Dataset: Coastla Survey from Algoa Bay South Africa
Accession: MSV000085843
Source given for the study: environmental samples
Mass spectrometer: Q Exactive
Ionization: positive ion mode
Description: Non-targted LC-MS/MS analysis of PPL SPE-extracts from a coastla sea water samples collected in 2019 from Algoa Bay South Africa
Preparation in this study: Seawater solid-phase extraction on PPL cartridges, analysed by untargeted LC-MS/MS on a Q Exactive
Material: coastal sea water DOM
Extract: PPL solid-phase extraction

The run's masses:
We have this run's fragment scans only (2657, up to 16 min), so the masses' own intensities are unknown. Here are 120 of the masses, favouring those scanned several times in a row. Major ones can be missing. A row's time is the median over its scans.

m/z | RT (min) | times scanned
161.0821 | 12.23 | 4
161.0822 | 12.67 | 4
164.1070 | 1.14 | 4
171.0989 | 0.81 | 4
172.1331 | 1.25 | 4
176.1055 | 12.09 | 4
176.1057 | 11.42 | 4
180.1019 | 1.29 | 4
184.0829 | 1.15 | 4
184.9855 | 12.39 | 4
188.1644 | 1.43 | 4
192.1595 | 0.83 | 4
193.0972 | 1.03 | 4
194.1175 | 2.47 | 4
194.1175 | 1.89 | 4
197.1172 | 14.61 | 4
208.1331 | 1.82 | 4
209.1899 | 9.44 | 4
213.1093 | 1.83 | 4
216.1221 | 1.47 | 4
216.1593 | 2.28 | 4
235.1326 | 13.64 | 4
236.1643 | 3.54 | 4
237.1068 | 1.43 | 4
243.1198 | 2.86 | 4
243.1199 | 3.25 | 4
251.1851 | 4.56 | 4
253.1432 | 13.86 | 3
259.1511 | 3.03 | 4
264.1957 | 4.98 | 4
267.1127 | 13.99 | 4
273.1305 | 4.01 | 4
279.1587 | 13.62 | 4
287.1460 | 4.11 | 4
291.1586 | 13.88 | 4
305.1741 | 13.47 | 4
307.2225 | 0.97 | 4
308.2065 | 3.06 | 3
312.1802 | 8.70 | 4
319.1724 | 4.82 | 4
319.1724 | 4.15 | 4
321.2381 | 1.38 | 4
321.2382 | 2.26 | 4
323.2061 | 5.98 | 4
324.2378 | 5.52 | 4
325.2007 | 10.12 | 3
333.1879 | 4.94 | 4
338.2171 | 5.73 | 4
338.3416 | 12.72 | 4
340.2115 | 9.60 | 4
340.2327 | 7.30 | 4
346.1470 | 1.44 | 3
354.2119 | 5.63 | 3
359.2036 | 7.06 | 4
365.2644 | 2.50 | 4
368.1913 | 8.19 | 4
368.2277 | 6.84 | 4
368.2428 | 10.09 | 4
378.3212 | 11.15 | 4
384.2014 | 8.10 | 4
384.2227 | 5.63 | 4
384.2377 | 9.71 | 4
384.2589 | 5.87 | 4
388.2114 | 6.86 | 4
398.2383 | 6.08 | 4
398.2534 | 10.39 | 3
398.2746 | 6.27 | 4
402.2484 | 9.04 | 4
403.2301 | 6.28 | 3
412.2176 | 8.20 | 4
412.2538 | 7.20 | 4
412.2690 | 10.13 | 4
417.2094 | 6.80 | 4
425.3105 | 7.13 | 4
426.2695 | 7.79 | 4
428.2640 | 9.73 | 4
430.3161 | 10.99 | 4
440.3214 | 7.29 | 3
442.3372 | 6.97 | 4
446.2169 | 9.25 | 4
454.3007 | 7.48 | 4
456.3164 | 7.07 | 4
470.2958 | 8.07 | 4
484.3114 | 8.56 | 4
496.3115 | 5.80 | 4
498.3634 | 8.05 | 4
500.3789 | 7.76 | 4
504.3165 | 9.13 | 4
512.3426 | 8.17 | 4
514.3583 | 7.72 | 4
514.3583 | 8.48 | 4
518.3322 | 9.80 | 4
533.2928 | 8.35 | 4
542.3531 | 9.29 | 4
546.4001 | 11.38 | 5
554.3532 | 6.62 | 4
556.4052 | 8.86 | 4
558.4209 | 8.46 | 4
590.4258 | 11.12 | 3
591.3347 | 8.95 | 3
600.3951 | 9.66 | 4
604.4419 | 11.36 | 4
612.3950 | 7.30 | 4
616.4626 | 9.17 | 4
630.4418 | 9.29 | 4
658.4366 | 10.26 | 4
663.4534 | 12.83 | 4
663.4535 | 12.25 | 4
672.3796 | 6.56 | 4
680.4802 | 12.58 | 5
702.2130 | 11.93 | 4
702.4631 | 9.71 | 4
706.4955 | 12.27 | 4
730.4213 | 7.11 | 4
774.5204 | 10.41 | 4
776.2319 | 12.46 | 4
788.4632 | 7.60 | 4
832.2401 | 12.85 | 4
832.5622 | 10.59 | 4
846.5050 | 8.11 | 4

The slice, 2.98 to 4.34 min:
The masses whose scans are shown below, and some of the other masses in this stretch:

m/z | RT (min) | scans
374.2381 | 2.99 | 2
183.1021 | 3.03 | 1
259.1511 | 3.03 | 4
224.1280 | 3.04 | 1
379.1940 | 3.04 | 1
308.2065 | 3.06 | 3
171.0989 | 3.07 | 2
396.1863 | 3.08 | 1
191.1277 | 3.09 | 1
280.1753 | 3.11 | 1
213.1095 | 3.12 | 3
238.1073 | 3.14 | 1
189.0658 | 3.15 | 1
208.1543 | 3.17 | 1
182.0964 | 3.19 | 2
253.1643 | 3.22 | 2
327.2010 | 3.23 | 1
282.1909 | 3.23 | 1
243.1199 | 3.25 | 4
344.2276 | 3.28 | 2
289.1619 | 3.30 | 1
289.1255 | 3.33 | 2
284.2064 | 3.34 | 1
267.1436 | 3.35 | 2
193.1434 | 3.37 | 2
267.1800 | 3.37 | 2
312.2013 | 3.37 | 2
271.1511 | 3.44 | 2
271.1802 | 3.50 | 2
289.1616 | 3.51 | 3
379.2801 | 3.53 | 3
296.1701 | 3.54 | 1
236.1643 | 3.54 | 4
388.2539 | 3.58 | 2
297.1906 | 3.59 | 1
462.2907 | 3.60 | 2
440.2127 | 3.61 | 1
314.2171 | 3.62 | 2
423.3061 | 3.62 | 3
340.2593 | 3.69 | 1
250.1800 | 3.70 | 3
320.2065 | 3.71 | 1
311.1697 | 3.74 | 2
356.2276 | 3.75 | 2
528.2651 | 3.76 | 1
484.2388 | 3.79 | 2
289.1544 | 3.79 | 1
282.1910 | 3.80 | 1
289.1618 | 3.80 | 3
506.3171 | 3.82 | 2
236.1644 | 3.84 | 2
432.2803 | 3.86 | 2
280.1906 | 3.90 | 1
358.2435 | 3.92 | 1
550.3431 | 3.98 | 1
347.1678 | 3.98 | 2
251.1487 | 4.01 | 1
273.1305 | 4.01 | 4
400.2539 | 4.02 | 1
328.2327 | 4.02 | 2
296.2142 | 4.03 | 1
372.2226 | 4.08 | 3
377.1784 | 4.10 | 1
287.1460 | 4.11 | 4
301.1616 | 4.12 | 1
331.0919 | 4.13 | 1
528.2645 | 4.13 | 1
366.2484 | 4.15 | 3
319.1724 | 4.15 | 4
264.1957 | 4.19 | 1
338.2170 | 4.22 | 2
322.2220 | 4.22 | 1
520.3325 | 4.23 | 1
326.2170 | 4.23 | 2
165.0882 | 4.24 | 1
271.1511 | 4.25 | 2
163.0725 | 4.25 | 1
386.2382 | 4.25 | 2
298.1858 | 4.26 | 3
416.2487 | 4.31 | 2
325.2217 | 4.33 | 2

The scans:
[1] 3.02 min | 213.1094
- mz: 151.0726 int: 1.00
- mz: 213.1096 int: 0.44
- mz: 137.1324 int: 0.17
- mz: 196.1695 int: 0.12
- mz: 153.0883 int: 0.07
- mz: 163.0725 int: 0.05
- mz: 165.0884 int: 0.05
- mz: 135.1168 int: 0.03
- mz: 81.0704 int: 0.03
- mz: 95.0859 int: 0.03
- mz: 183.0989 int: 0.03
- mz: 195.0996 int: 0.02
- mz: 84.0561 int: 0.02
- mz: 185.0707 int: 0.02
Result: Composition C9H18NaO4+; not identified further. Another ion of the same compound would help confirm this.
Peak assignments:
213.1096 C9H18NaO4+ (precursor)
165.0884 C8H14NaO2+ loss of CH4O2
153.0883 C7H14NaO2+ loss of C2H4O2
151.0726 C7H12NaO2+ loss of C2H6O2

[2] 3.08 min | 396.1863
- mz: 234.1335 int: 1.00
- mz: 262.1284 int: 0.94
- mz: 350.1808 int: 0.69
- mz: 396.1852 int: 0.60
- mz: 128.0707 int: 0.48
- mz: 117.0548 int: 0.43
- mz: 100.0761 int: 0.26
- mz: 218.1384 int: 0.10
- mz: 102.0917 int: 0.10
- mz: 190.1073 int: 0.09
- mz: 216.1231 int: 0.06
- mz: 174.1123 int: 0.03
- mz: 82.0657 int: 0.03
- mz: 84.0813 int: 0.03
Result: Composition C16H30NO10+; not identified further. Class: Carboxylic acids and derivatives.
Peak assignments:
396.1852 C16H30NO10+ (precursor)
350.1808 C15H28NO8+ loss of CH2O2
262.1284 C11H20NO6+
234.1335 C10H20NO5+
218.1384 C10H20NO4+
216.1231 C10H18NO4+
190.1073 C8H16NO4+
128.0707 C6H10NO2+
117.0548 C5H9O3+
102.0917 C5H12NO+
100.0761 C5H10NO+

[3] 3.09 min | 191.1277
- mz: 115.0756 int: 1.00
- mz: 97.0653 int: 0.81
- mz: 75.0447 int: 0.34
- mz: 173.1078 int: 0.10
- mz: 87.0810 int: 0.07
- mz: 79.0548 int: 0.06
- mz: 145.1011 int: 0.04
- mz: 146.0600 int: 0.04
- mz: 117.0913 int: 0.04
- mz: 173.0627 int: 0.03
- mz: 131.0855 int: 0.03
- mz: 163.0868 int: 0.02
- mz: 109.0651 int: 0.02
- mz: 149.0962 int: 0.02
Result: Composition C9H19O4+; not identified further.
Peak assignments:
115.0756 C6H11O2+ loss of C3H8O2
97.0653 C6H9O+
87.0810 C5H11O+
79.0548 C6H7+
75.0447 C3H7O2+

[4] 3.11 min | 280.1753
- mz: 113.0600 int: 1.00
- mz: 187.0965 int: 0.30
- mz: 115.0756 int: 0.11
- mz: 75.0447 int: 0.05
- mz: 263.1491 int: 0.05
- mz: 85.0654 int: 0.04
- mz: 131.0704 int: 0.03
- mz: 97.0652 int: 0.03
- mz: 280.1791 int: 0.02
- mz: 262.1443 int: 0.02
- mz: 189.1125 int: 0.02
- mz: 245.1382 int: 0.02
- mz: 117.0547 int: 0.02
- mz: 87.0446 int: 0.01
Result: C12H26NO6+; most likely C12H22O6 as [M+NH4]+. No structure assigned.
Peak assignments:
263.1491 C12H23O6+ loss of NH3
187.0965 C9H15O4+
115.0756 C6H11O2+
113.0600 C6H9O2+
85.0654 C5H9O+
75.0447 C3H7O2+

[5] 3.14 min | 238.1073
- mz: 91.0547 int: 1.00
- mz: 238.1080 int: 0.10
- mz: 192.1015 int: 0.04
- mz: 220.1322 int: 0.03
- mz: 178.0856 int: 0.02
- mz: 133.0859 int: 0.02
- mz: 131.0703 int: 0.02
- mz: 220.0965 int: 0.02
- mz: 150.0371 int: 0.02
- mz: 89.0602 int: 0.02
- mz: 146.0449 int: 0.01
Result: Composition C12H16NO4+; not identified further.
Peak assignments:
238.1080 C12H16NO4+ (precursor)
192.1015 C11H14NO2+ loss of CH2O2
91.0547 C7H7+

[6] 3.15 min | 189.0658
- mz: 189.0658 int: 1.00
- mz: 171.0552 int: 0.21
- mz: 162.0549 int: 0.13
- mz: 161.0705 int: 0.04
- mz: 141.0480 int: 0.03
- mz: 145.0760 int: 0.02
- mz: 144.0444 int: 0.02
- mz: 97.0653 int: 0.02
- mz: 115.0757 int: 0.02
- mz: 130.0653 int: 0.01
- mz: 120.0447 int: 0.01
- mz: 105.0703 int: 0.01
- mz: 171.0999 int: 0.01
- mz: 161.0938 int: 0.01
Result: Composition C10H9N2O2+; not identified further.
Peak assignments:
189.0658 C10H9N2O2+ (precursor)
171.0552 C10H7N2O+ loss of H2O
162.0549 C9H8NO2+ loss of HCN
161.0705 C9H9N2O+ loss of CO
145.0760 C9H9N2+ loss of CO2
144.0444 C9H6NO+ loss of CH3NO
130.0653 C9H8N+ loss of CHNO2

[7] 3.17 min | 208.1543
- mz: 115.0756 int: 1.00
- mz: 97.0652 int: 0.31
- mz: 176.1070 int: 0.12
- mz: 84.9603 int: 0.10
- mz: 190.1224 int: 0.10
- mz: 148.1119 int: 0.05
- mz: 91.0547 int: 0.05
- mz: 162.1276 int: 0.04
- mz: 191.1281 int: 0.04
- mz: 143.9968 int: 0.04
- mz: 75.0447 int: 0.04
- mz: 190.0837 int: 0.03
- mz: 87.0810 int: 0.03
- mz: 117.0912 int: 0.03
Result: C9H22NO4+; most likely C9H18O4 as [M+NH4]+. No structure assigned.
Peak assignments:
115.0756 C6H11O2+
97.0652 C6H9O+
91.0547 C7H7+

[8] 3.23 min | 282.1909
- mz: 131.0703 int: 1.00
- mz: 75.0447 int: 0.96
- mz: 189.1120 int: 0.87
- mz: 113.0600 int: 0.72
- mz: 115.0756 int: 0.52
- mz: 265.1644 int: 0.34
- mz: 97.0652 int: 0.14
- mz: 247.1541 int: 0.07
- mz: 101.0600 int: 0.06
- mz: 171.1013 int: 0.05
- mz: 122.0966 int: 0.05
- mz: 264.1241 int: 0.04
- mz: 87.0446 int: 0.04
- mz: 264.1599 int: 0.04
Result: C12H28NO6+; most likely C12H24O6 as [M+NH4]+. No structure assigned.
Peak assignments:
265.1644 C12H25O6+ loss of NH3
247.1541 C12H23O5+ loss of H2O + NH3
189.1120 C9H17O4+
171.1013 C9H15O3+
131.0703 C6H11O3+
115.0756 C6H11O2+
113.0600 C6H9O2+
101.0600 C5H9O2+
97.0652 C6H9O+
75.0447 C3H7O2+

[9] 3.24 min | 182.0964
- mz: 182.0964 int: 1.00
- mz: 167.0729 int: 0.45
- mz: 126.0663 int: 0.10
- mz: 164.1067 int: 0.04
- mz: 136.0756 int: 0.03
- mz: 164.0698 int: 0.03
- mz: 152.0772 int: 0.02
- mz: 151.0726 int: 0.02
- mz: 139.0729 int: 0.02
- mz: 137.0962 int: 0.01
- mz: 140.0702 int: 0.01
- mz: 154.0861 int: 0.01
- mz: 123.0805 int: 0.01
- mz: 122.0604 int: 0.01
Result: C13H12N+; most likely C13H11N as [M+H]+. No structure assigned. Class: Indoles and derivatives.
Peak assignments:
182.0964 C13H12N+ (precursor)
167.0729 C12H9N+•

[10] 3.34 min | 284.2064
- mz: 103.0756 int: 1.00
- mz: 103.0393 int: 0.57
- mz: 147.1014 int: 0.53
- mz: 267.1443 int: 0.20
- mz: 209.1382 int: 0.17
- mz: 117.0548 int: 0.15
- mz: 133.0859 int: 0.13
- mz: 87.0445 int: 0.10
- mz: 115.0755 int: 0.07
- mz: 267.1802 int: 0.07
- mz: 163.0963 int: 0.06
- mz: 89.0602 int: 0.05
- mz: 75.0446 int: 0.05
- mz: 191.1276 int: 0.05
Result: C12H30NO6+; most likely C12H26O6 as [M+NH4]+. No structure assigned.
Peak assignments:
267.1802 C12H27O6+ loss of NH3
209.1382 C9H21O5+ loss of C3H9NO
191.1276 C9H19O4+
147.1014 C7H15O3+
133.0859 C6H13O3+
117.0548 C5H9O3+
115.0755 C6H11O2+
103.0756 C5H11O2+
103.0393 C4H7O3+
89.0602 C4H9O2+
87.0445 C4H7O2+
75.0446 C3H7O2+

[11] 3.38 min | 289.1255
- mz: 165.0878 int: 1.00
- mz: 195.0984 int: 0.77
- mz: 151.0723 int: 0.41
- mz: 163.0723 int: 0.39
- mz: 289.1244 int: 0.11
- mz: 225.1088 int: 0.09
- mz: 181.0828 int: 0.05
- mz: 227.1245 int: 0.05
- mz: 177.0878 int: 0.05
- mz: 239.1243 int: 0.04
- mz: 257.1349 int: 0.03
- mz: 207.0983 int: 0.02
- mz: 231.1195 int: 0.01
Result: C11H22NaO7+; most likely C11H22O7 as [M+Na]+. No structure assigned. Another ion of the same compound would help confirm this.
Peak assignments:
289.1244 C11H22NaO7+ (precursor)
195.0984 C9H16NaO3+ loss of C2H6O4
181.0828 C8H14NaO3+
165.0878 C8H14NaO2+
151.0723 C7H12NaO2+

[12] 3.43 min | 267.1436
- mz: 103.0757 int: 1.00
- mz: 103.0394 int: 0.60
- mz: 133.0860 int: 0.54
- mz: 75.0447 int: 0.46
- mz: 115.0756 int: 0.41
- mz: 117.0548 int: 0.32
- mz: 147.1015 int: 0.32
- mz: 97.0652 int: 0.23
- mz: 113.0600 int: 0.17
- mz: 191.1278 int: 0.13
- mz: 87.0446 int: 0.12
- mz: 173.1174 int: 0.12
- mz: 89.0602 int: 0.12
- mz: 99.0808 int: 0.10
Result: Appears at about the same time as scan 11, and together they fit one molecule, C11H22O7, as [M+Na]+ there and [M+H]+ here. That would make the ion C11H23O7+.
Peak assignments:
191.1278 C9H19O4+ loss of C2H4O3
173.1174 C9H17O3+ loss of C2H6O4
147.1015 C7H15O3+
133.0860 C6H13O3+
117.0548 C5H9O3+
115.0756 C6H11O2+
113.0600 C6H9O2+
103.0757 C5H11O2+
103.0394 C4H7O3+
99.0808 C6H11O+
97.0652 C6H9O+
89.0602 C4H9O2+
87.0446 C4H7O2+
75.0447 C3H7O2+

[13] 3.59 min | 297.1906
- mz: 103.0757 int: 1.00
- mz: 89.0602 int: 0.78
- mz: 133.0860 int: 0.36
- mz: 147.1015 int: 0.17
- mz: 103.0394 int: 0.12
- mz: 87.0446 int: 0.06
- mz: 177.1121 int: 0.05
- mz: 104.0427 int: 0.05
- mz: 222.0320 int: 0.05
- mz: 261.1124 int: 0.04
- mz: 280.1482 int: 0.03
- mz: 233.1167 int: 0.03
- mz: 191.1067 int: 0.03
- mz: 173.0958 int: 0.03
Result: C13H29O7+; most likely C13H28O7 as [M+H]+. No structure assigned.
Peak assignments:
177.1121 C8H17O4+
147.1015 C7H15O3+
133.0860 C6H13O3+
103.0757 C5H11O2+
103.0394 C4H7O3+
89.0602 C4H9O2+
87.0446 C4H7O2+
Chance of each structure for C13H28O7 [M+H]+:
hexaethylene glycol monomethyl ether, COCCOCCOCCOCCOCCOCCO (0.46)
none of these (0.54)

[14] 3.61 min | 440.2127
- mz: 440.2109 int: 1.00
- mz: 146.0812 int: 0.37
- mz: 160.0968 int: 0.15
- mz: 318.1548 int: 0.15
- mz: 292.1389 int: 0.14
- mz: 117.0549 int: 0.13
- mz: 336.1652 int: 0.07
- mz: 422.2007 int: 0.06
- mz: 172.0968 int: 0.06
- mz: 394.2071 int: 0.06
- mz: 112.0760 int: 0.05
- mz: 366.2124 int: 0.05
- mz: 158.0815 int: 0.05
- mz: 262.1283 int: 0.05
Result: C18H34NO11+; most likely C18H33NO11 as [M+H]+. No structure assigned.
Peak assignments:
440.2109 C18H34NO11+ (precursor)
394.2071 C17H32NO9+ loss of CH2O2
366.2124 C16H32NO8+ loss of C2H2O3
336.1652 C14H26NO8+
318.1548 C14H24NO7+
292.1389 C12H22NO7+
262.1283 C11H20NO6+
172.0968 C8H14NO3+
160.0968 C7H14NO3+
158.0815 C7H12NO3+
146.0812 C6H12NO3+
117.0549 C5H9O3+
112.0760 C6H10NO+

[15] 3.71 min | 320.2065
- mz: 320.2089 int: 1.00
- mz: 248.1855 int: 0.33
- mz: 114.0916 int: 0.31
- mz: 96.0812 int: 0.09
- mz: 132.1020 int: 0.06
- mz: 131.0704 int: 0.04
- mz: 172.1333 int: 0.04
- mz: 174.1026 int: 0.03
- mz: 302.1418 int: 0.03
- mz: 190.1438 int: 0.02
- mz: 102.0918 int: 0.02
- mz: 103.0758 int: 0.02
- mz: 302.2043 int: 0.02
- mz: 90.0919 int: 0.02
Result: Composition C15H30NO6+; not identified further.
Peak assignments:
320.2089 C15H30NO6+ (precursor)
248.1855 C12H26NO4+ loss of C3H4O2
190.1438 C9H20NO3+
172.1333 C9H18NO2+
132.1020 C6H14NO2+
131.0704 C6H11O3+
114.0916 C6H12NO+
103.0758 C5H11O2+
102.0918 C5H12NO+
96.0812 C6H10N+
90.0919 C4H12NO+

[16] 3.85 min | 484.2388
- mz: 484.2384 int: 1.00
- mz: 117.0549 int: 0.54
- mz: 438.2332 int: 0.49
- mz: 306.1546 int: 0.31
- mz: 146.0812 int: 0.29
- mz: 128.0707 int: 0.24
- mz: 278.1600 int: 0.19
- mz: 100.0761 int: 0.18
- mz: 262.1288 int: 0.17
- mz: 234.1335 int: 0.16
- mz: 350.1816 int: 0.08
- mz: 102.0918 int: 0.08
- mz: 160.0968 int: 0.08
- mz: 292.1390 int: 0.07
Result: C20H38NO12+; most likely C20H37NO12 as [M+H]+. No structure assigned. Class: Carboxylic acids and derivatives.
Peak assignments:
484.2384 C20H38NO12+ (precursor)
438.2332 C19H36NO10+ loss of CH2O2
350.1816 C15H28NO8+
306.1546 C13H24NO7+
292.1390 C12H22NO7+
278.1600 C12H24NO6+
262.1288 C11H20NO6+
234.1335 C10H20NO5+
160.0968 C7H14NO3+
146.0812 C6H12NO3+
128.0707 C6H10NO2+
117.0549 C5H9O3+
102.0918 C5H12NO+
100.0761 C5H10NO+

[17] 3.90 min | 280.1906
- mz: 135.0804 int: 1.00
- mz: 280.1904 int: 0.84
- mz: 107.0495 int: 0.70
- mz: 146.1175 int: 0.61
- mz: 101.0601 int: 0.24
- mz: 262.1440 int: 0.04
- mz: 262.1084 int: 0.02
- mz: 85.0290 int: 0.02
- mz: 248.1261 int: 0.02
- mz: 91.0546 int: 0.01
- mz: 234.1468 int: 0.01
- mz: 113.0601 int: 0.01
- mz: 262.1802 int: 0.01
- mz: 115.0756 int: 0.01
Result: C16H26NO3+; most likely C16H25NO3 as [M+H]+. No structure assigned.
Peak assignments:
280.1904 C16H26NO3+ (precursor)
146.1175 C7H16NO2+
135.0804 C9H11O+
107.0495 C7H7O+
101.0601 C5H9O2+

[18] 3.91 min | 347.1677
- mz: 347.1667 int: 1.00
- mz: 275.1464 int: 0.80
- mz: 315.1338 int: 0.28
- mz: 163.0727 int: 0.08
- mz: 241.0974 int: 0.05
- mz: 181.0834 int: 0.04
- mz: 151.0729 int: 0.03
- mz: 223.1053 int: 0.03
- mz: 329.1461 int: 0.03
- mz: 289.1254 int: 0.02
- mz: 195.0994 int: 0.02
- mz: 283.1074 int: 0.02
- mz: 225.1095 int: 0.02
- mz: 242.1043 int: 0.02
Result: C14H28NaO8+; most likely C14H28O8 as [M+Na]+. No structure assigned. Another ion of the same compound would help confirm this.
Peak assignments:
347.1667 C14H28NaO8+ (precursor)
275.1464 C11H24NaO6+ loss of C3H4O2
181.0834 C8H14NaO3+
151.0729 C7H12NaO2+

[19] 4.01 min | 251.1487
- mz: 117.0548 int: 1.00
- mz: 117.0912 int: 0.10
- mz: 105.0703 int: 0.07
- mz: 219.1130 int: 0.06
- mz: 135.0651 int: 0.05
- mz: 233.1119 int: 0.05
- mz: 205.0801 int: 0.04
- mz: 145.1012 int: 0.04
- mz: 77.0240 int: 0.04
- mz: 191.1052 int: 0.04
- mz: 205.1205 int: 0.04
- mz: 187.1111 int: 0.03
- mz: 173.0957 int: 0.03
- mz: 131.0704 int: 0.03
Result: C11H23O6+; most likely C11H22O6 as [M+H]+. No structure assigned.
Peak assignments:
135.0651 C5H11O4+
117.0912 C6H13O2+
117.0548 C5H9O3+
105.0703 C8H9+
Chance of each structure for C11H22O6 [M+H]+:
2-[2-(2-ethoxyethoxy)ethoxy]ethyl 2-methoxyacetate, CCOCCOCCOCCOC(=O)COC (0.07)
methyl 2-[2-[2-(2-ethoxyethoxy)ethoxy]ethoxy]acetate, CCOCCOCCOCCOCC(=O)OC (0.03)
none of these (0.90)

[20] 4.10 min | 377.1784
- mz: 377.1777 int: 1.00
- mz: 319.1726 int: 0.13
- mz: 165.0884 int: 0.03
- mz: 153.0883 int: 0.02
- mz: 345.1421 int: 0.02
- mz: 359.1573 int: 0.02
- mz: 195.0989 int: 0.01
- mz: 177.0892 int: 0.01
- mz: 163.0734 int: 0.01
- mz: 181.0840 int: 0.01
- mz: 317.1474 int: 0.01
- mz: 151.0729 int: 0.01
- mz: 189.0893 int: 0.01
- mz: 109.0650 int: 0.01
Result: [M+Na]+ of C15H30O9; best candidate, uncertain: COC(=O)COCCOCCOCCOCCOCCOCCO. Another ion of the same compound would help confirm this.
Peak assignments:
377.1777 C15H30NaO9+ (precursor)
319.1726 C13H28NaO7+ loss of C2H2O2
195.0989 C9H16NaO3+
181.0840 C8H14NaO3+
165.0884 C8H14NaO2+
153.0883 C7H14NaO2+
151.0729 C7H12NaO2+
109.0650 C7H9O+

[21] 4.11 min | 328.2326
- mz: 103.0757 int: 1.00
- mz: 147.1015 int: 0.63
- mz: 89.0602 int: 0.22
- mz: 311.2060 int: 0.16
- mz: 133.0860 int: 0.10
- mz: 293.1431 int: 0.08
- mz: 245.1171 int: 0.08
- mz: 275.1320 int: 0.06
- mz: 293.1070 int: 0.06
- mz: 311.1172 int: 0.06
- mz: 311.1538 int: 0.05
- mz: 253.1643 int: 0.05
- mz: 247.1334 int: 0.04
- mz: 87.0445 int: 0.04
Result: [M+NH4]+ of C14H30O7; best candidate, uncertain: COCCOCCOCCOCCOCCOCCOC. Class: Organooxygen compounds.
Peak assignments:
311.2060 C14H31O7+ loss of NH3
253.1643 C11H25O6+ loss of C3H9NO
147.1015 C7H15O3+
133.0860 C6H13O3+
103.0757 C5H11O2+
89.0602 C4H9O2+
Chance of each structure for C14H30O7 [M+NH4]+:
COCCOCCOCCOCCOCCOCCOC (0.56)
none of these (0.44)

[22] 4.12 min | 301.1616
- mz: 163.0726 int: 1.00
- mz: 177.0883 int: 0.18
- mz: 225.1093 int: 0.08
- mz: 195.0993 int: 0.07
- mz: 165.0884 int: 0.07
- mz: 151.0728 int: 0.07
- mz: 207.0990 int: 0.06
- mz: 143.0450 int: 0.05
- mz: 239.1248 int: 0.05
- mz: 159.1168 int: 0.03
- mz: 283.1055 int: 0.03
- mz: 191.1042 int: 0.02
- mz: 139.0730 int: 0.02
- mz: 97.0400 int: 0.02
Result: C11H21N6O4+; most likely C11H20N6O4 as [M+H]+. No structure assigned.
Peak assignments:
239.1248 C9H15N6O2+ loss of C2H6O2
225.1093 C8H13N6O2+ loss of C3H8O2
207.0990 C8H11N6O+
195.0993 C7H11N6O+
165.0884 C6H9N6+
163.0726 C6H7N6+
143.0450 C5H7N2O3+
Chance of each structure:
COCNc1nc(N(CO)COC)nc(N(CO)COC)n1 as [M+H-H2O]+ (0.18)
COCNc1nc(NC(C)=O)nc(N(COC)COC)n1 as [M+H]+ (0.07)
COCN(CO)c1nc(NCO)nc(N(COC)COC)n1 as [M+H-H2O]+ (0.06)
COCNc1nc(N(C)COC)nc(N(C=O)COC)n1 as [M+H]+ (0.04)
none of these (0.65)

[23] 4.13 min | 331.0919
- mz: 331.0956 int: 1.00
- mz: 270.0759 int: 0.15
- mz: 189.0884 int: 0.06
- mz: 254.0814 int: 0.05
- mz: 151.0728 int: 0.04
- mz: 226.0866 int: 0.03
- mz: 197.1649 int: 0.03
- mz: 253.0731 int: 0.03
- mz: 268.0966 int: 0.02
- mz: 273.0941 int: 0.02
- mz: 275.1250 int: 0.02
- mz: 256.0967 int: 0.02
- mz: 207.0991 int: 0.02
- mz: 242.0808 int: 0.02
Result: Unknown.

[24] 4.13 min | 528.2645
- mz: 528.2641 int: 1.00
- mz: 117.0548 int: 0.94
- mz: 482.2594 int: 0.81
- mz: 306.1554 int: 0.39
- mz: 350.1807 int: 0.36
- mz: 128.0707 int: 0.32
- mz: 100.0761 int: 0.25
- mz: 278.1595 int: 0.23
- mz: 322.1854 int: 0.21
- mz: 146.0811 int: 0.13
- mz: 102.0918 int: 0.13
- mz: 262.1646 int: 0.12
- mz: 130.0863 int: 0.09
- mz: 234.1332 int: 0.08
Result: Composition C22H42NO13+; not identified further. Class: Carboxylic acids and derivatives.
Peak assignments:
528.2641 C22H42NO13+ (precursor)
482.2594 C21H40NO11+ loss of CH2O2
350.1807 C15H28NO8+
322.1854 C14H28NO7+
306.1554 C13H24NO7+
278.1595 C12H24NO6+
262.1646 C12H24NO5+
234.1332 C10H20NO5+
146.0811 C6H12NO3+
130.0863 C6H12NO2+
128.0707 C6H10NO2+
117.0548 C5H9O3+
102.0918 C5H12NO+
100.0761 C5H10NO+

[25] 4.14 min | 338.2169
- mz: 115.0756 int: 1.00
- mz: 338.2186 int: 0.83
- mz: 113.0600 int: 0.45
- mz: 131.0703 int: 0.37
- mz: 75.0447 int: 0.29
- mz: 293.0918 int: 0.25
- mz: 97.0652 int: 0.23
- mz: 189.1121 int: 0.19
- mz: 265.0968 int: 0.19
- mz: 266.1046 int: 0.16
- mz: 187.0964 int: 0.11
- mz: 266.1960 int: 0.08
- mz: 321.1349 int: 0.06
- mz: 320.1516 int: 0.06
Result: C15H32NO7+; most likely C15H28O7 as [M+NH4]+. No structure assigned.
Peak assignments:
338.2186 C15H32NO7+ (precursor)
266.1960 C12H28NO5+ loss of C3H4O2
189.1121 C9H17O4+
131.0703 C6H11O3+
115.0756 C6H11O2+
113.0600 C6H9O2+
97.0652 C6H9O+
75.0447 C3H7O2+
Chance of each structure for C15H28O7 [M+NH4]+:
1,3-bis[(2,2-dimethyl-1,3-dioxan-5-yl)oxy]propan-2-ol, CC1(C)OCC(OCC(O)COC2COC(C)(C)OC2)CO1 (0.20)
1,3-bis[(2,2-dimethyl-1,3-dioxolan-4-yl)methoxy]propan-2-ol, CC1(C)OCC(COCC(O)COCC2COC(C)(C)O2)O1 (0.11)
none of these (0.69)

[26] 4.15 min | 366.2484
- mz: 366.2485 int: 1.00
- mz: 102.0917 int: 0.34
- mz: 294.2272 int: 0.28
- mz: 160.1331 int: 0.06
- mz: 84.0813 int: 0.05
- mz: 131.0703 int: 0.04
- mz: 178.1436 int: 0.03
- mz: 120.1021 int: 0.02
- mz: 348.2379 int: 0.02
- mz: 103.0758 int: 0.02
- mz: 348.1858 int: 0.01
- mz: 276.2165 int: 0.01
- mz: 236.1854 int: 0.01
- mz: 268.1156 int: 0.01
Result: Ion formula probably C17H36NO7+.
Peak assignments:
366.2485 C17H36NO7+ (precursor)
348.2379 C17H34NO6+ loss of H2O
294.2272 C14H32NO5+ loss of C3H4O2
178.1436 C8H20NO3+
160.1331 C8H18NO2+
131.0703 C6H11O3+
120.1021 C5H14NO2+
103.0758 C5H11O2+
102.0917 C5H12NO+
84.0813 C5H10N+

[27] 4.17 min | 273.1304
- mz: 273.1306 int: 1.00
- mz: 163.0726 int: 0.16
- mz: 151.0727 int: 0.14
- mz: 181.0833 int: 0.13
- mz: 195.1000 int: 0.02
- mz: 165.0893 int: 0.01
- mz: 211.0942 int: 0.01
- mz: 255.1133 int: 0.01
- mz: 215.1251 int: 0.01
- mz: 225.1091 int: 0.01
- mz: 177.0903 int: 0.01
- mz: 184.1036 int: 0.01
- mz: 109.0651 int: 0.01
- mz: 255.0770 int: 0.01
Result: Elutes with scan 19, and together they fit one molecule, C11H22O6, as [M+H]+ there and [M+Na]+ here. From this scan alone: No confident match or formula.

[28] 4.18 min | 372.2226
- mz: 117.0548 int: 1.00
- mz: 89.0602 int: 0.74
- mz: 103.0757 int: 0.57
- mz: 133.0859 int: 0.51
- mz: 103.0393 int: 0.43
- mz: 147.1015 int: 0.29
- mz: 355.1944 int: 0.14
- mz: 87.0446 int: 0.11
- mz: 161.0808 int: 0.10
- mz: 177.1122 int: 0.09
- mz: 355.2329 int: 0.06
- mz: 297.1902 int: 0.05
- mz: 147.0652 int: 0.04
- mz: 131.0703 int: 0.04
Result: Appears at about the same time as scan 20, and the two masses fit one molecule, C15H30O9, as [M+Na]+ there and [M+NH4]+ here. Likely COC(=O)COCCOCCOCCOCCOCCOCCO (C15H30O9, [M+NH4]+).
Peak assignments:
297.1902 C13H29O7+ loss of C2H5NO2
177.1122 C8H17O4+ (piece *CCOCCOCCOCCO)
161.0808 C7H13O4+
147.1015 C7H15O3+
147.0652 C6H11O4+
133.0859 C6H13O3+ (piece *CCOCCOCCO)
117.0548 C5H9O3+
103.0757 C5H11O2+
103.0393 C4H7O3+
89.0602 C4H9O2+ (piece *CCOCCO)
87.0446 C4H7O2+
Chance of each structure for C15H30O9 [M+NH4]+:
COC(=O)COCCOCCOCCOCCOCCOCCO (0.71)
O=C(O)CCOCCOCCOCCOCCOCCOCCO (0.05)
none of these (0.24)

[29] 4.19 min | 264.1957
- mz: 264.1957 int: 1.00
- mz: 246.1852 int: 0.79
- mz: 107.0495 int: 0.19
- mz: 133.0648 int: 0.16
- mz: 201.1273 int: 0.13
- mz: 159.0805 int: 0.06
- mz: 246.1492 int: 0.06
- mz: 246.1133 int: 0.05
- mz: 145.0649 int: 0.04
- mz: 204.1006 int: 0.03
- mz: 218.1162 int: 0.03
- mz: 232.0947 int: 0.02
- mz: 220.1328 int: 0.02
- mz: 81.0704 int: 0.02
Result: Formula C16H25NO2, ion [M+H]+. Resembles Desvenlafaxine (CN(C)CC(c1ccc(O)cc1)C1(O)CCCCC1) but not peak for peak; possibly an isomer. (Organic oxygen compounds > Organooxygen compounds).
Peak assignments:
264.1957 C16H26NO2+ (precursor)
246.1852 C16H24NO+ loss of H2O
201.1273 C14H17O+
145.0649 C10H9O+
133.0648 C9H9O+

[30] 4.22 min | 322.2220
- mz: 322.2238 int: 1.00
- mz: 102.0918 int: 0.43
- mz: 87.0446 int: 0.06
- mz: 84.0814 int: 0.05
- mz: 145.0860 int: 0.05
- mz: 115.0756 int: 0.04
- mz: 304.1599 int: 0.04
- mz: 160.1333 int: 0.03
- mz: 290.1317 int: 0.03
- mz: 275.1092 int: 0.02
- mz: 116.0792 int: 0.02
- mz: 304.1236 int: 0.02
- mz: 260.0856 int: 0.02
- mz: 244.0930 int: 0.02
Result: Ion formula probably C15H32NO6+.
Peak assignments:
322.2238 C15H32NO6+ (precursor)
160.1333 C8H18NO2+
145.0860 C7H13O3+
115.0756 C6H11O2+
102.0918 C5H12NO+
87.0446 C4H7O2+
84.0814 C5H10N+

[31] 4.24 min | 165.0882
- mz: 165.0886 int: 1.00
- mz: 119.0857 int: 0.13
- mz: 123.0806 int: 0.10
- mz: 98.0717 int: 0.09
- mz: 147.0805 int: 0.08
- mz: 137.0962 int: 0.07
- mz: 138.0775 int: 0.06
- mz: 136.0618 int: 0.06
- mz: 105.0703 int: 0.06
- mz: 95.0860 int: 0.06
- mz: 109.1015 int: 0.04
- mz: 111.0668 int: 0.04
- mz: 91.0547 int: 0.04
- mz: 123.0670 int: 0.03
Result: Neutral losses: HCN to 138.0775. Small ions: 138.0775 C5H8N5+, 136.0618 C5H6N5+, 123.0806 C8H11O+, 123.0670 C5H7N4+, 111.0668 C4H7N4+, 109.1015 C8H13+, 98.0717 C4H8N3+, 95.0860 C7H11+, 91.0547 C7H7+. Often a marker: 136.0618 (protonated adenine), 91.0547 (benzyl or tropylium); isomers are possible.

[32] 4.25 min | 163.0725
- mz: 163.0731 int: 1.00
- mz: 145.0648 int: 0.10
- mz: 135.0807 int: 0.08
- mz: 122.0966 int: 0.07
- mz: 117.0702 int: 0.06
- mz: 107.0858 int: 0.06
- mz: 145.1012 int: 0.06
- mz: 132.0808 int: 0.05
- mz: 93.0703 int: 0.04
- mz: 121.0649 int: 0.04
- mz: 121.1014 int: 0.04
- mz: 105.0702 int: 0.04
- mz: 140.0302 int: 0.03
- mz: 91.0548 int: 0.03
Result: Small ions: 121.0649 C8H9O+, 107.0858 C8H11+, 93.0703 C7H9+.

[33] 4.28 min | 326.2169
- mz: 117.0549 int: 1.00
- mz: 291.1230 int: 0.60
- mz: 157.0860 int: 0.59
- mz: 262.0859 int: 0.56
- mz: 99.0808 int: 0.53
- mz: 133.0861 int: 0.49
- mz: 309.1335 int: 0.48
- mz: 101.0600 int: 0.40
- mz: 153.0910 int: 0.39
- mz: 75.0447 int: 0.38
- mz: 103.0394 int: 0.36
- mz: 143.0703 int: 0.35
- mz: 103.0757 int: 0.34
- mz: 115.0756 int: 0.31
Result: Ion formula probably C14H32NO7+. A better scan would help confirm this.
Peak assignments:
157.0860 C8H13O3+
153.0910 C9H13O2+
143.0703 C7H11O3+
133.0861 C6H13O3+
117.0549 C5H9O3+
115.0756 C6H11O2+
103.0757 C5H11O2+
103.0394 C4H7O3+
101.0600 C5H9O2+
99.0808 C6H11O+
75.0447 C3H7O2+

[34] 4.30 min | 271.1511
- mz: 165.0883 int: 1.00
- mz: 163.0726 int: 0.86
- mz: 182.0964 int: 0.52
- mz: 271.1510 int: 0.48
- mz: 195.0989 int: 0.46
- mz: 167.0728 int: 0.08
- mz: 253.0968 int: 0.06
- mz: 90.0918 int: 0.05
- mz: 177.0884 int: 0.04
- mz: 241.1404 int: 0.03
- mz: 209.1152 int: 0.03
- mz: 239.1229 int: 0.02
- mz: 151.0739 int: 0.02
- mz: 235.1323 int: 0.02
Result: Composition C10H19N6O3+; not identified further. Another ion of the same compound would help confirm this.
Peak assignments:
271.1510 C10H19N6O3+ (precursor)
195.0989 C7H11N6O+ loss of C3H8O2
177.0884 C7H9N6+
165.0883 C6H9N6+
90.0918 C4H12NO+

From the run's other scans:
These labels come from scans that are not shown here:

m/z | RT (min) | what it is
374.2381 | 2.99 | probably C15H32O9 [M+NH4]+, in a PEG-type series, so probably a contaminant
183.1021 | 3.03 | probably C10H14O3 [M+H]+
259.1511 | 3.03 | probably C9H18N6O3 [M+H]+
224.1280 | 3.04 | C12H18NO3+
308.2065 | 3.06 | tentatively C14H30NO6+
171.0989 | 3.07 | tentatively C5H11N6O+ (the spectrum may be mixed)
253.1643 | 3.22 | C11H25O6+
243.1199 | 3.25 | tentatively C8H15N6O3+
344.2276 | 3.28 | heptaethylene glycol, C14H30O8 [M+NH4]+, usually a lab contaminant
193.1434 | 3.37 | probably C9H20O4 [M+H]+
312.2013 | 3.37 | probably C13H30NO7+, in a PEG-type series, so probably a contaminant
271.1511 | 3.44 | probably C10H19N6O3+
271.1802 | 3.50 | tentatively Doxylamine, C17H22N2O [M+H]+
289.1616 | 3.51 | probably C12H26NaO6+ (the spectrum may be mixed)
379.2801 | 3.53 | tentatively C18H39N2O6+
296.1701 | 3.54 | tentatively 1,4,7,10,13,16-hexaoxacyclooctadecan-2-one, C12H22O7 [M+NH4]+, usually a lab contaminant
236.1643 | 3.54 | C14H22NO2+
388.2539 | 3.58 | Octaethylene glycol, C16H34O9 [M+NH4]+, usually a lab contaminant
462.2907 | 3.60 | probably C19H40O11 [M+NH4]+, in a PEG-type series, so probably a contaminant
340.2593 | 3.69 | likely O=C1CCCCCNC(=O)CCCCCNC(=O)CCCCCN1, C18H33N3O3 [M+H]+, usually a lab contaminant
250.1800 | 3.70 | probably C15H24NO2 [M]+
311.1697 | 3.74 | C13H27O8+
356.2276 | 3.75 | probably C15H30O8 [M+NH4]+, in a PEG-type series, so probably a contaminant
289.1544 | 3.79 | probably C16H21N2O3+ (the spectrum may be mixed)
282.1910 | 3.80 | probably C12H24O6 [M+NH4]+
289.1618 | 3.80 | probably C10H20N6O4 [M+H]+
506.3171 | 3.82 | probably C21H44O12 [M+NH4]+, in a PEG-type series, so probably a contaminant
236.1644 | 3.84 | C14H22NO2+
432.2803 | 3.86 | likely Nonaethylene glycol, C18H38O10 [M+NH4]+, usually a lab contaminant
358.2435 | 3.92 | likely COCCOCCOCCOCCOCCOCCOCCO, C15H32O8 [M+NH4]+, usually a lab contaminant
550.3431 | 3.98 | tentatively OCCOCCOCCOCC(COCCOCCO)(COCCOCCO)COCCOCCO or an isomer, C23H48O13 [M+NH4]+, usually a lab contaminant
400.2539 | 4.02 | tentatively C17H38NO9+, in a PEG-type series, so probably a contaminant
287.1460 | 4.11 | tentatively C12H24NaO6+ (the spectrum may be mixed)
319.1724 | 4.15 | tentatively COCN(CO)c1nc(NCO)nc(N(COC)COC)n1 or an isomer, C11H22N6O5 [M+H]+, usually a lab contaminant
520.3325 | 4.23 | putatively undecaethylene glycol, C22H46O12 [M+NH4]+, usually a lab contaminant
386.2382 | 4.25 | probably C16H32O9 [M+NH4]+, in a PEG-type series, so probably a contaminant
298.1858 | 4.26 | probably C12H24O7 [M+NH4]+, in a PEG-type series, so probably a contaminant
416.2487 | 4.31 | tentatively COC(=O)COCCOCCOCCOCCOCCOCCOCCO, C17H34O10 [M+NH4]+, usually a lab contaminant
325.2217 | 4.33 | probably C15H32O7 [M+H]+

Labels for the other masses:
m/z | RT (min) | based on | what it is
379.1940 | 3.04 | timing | probably [M+Na]+ of the molecule that gives 374.2381 (C15H32O9), in a PEG-type series, so probably a contaminant
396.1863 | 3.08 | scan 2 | C16H30NO10+
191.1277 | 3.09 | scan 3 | C9H19O4+
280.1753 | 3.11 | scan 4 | probably C12H22O6 [M+NH4]+
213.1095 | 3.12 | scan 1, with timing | probably [M+Na]+ of the molecule that gives 208.1543 (C9H18O4)
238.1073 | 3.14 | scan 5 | C12H16NO4+
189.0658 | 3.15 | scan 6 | C10H9N2O2+
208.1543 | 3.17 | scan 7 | probably C9H18O4 [M+NH4]+
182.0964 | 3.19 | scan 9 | probably C13H11N [M+H]+
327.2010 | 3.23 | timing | probably [M+H]+ of the molecule that gives 344.2276 (heptaethylene glycol), usually a lab contaminant
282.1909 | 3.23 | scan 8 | probably C12H24O6 [M+NH4]+
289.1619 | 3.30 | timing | probably [M+Na]+ of the molecule that gives 284.2064 (C12H26O6)
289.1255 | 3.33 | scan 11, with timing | probably [M+Na]+ of the molecule that gives 267.1436 (C11H22O7)
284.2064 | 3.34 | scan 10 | probably C12H26O6 [M+NH4]+
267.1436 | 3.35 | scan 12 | probably C11H22O7 [M+H]+
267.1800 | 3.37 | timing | probably [M+H]+ of the molecule that gives 284.2064 (C12H26O6)
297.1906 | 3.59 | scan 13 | probably C13H28O7 [M+H]+
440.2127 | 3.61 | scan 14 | probably C18H33NO11 [M+H]+
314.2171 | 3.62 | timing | probably [M+NH4]+ of the molecule that gives 297.1906 (C13H28O7)
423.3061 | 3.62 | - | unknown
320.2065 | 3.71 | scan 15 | C15H30NO6+
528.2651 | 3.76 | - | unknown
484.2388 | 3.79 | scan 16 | probably C20H37NO12 [M+H]+
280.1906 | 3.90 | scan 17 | probably C16H25NO3 [M+H]+
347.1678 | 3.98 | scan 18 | probably C14H28O8 [M+Na]+
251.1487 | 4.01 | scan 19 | probably C11H22O6 [M+H]+
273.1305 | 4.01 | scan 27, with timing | probably [M+Na]+ of the molecule that gives 251.1487 (C11H22O6)
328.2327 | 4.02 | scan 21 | tentatively COCCOCCOCCOCCOCCOCCOC, C14H30O7 [M+NH4]+, usually a lab contaminant
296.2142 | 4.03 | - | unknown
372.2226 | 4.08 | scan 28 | likely COC(=O)COCCOCCOCCOCCOCCOCCO, C15H30O9 [M+NH4]+, usually a lab contaminant
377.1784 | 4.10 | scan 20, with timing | probably [M+Na]+ of the molecule that gives 372.2226 (likely COC(=O)COCCOCCOCCOCCOCCOCCO), usually a lab contaminant
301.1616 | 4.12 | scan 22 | probably C11H20N6O4 [M+H]+
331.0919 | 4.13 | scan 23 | unknown
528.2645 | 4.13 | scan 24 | C22H42NO13+
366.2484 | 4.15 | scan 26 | tentatively C17H36NO7+
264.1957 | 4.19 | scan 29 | tentatively Desvenlafaxine or an isomer, C16H25NO2 [M+H]+
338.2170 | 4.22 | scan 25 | probably C15H28O7 [M+NH4]+
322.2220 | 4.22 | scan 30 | tentatively C15H32NO6+
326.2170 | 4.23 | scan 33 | tentatively C14H32NO7+
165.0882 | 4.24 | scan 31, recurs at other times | unknown (perhaps background, or a peak's tail)
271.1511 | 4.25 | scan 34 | probably C10H19N6O3+
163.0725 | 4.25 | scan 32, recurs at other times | unknown (perhaps background, or a peak's tail)

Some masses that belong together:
- At 2.99 min, 2 masses probably come from one molecule, C15H32O9, in a PEG-type series, so probably a contaminant: 374.2381 [M+NH4]+ and 379.1940 [M+Na]+.
- At 3.17 min, 2 masses probably come from one molecule, C9H18O4: 208.1543 [M+NH4]+ and 213.1095 [M+Na]+.
- At 3.28 min, 2 masses probably come from one molecule, heptaethylene glycol (C14H30O8), usually a lab contaminant: 344.2276 [M+NH4]+ and 327.2010 [M+H]+.
- At 3.34 min, 3 masses probably come from one molecule, C12H26O6: 284.2064 [M+NH4]+, 267.1800 [M+H]+ and 289.1619 [M+Na]+.
- At 3.35 min, 2 masses probably come from one molecule, C11H22O7: 267.1436 [M+H]+ and 289.1255 [M+Na]+.
- At 3.59 min, 2 masses probably come from one molecule, C13H28O7: 297.1906 [M+H]+ and 314.2171 [M+NH4]+.
- At 4.01 min, 2 masses probably come from one molecule, C11H22O6: 251.1487 [M+H]+ and 273.1305 [M+Na]+.
- At 4.08 min, 2 masses probably come from one molecule, likely COC(=O)COCCOCCOCCOCCOCCOCCO (C15H30O9), usually a lab contaminant: 372.2226 [M+NH4]+ and 377.1784 [M+Na]+.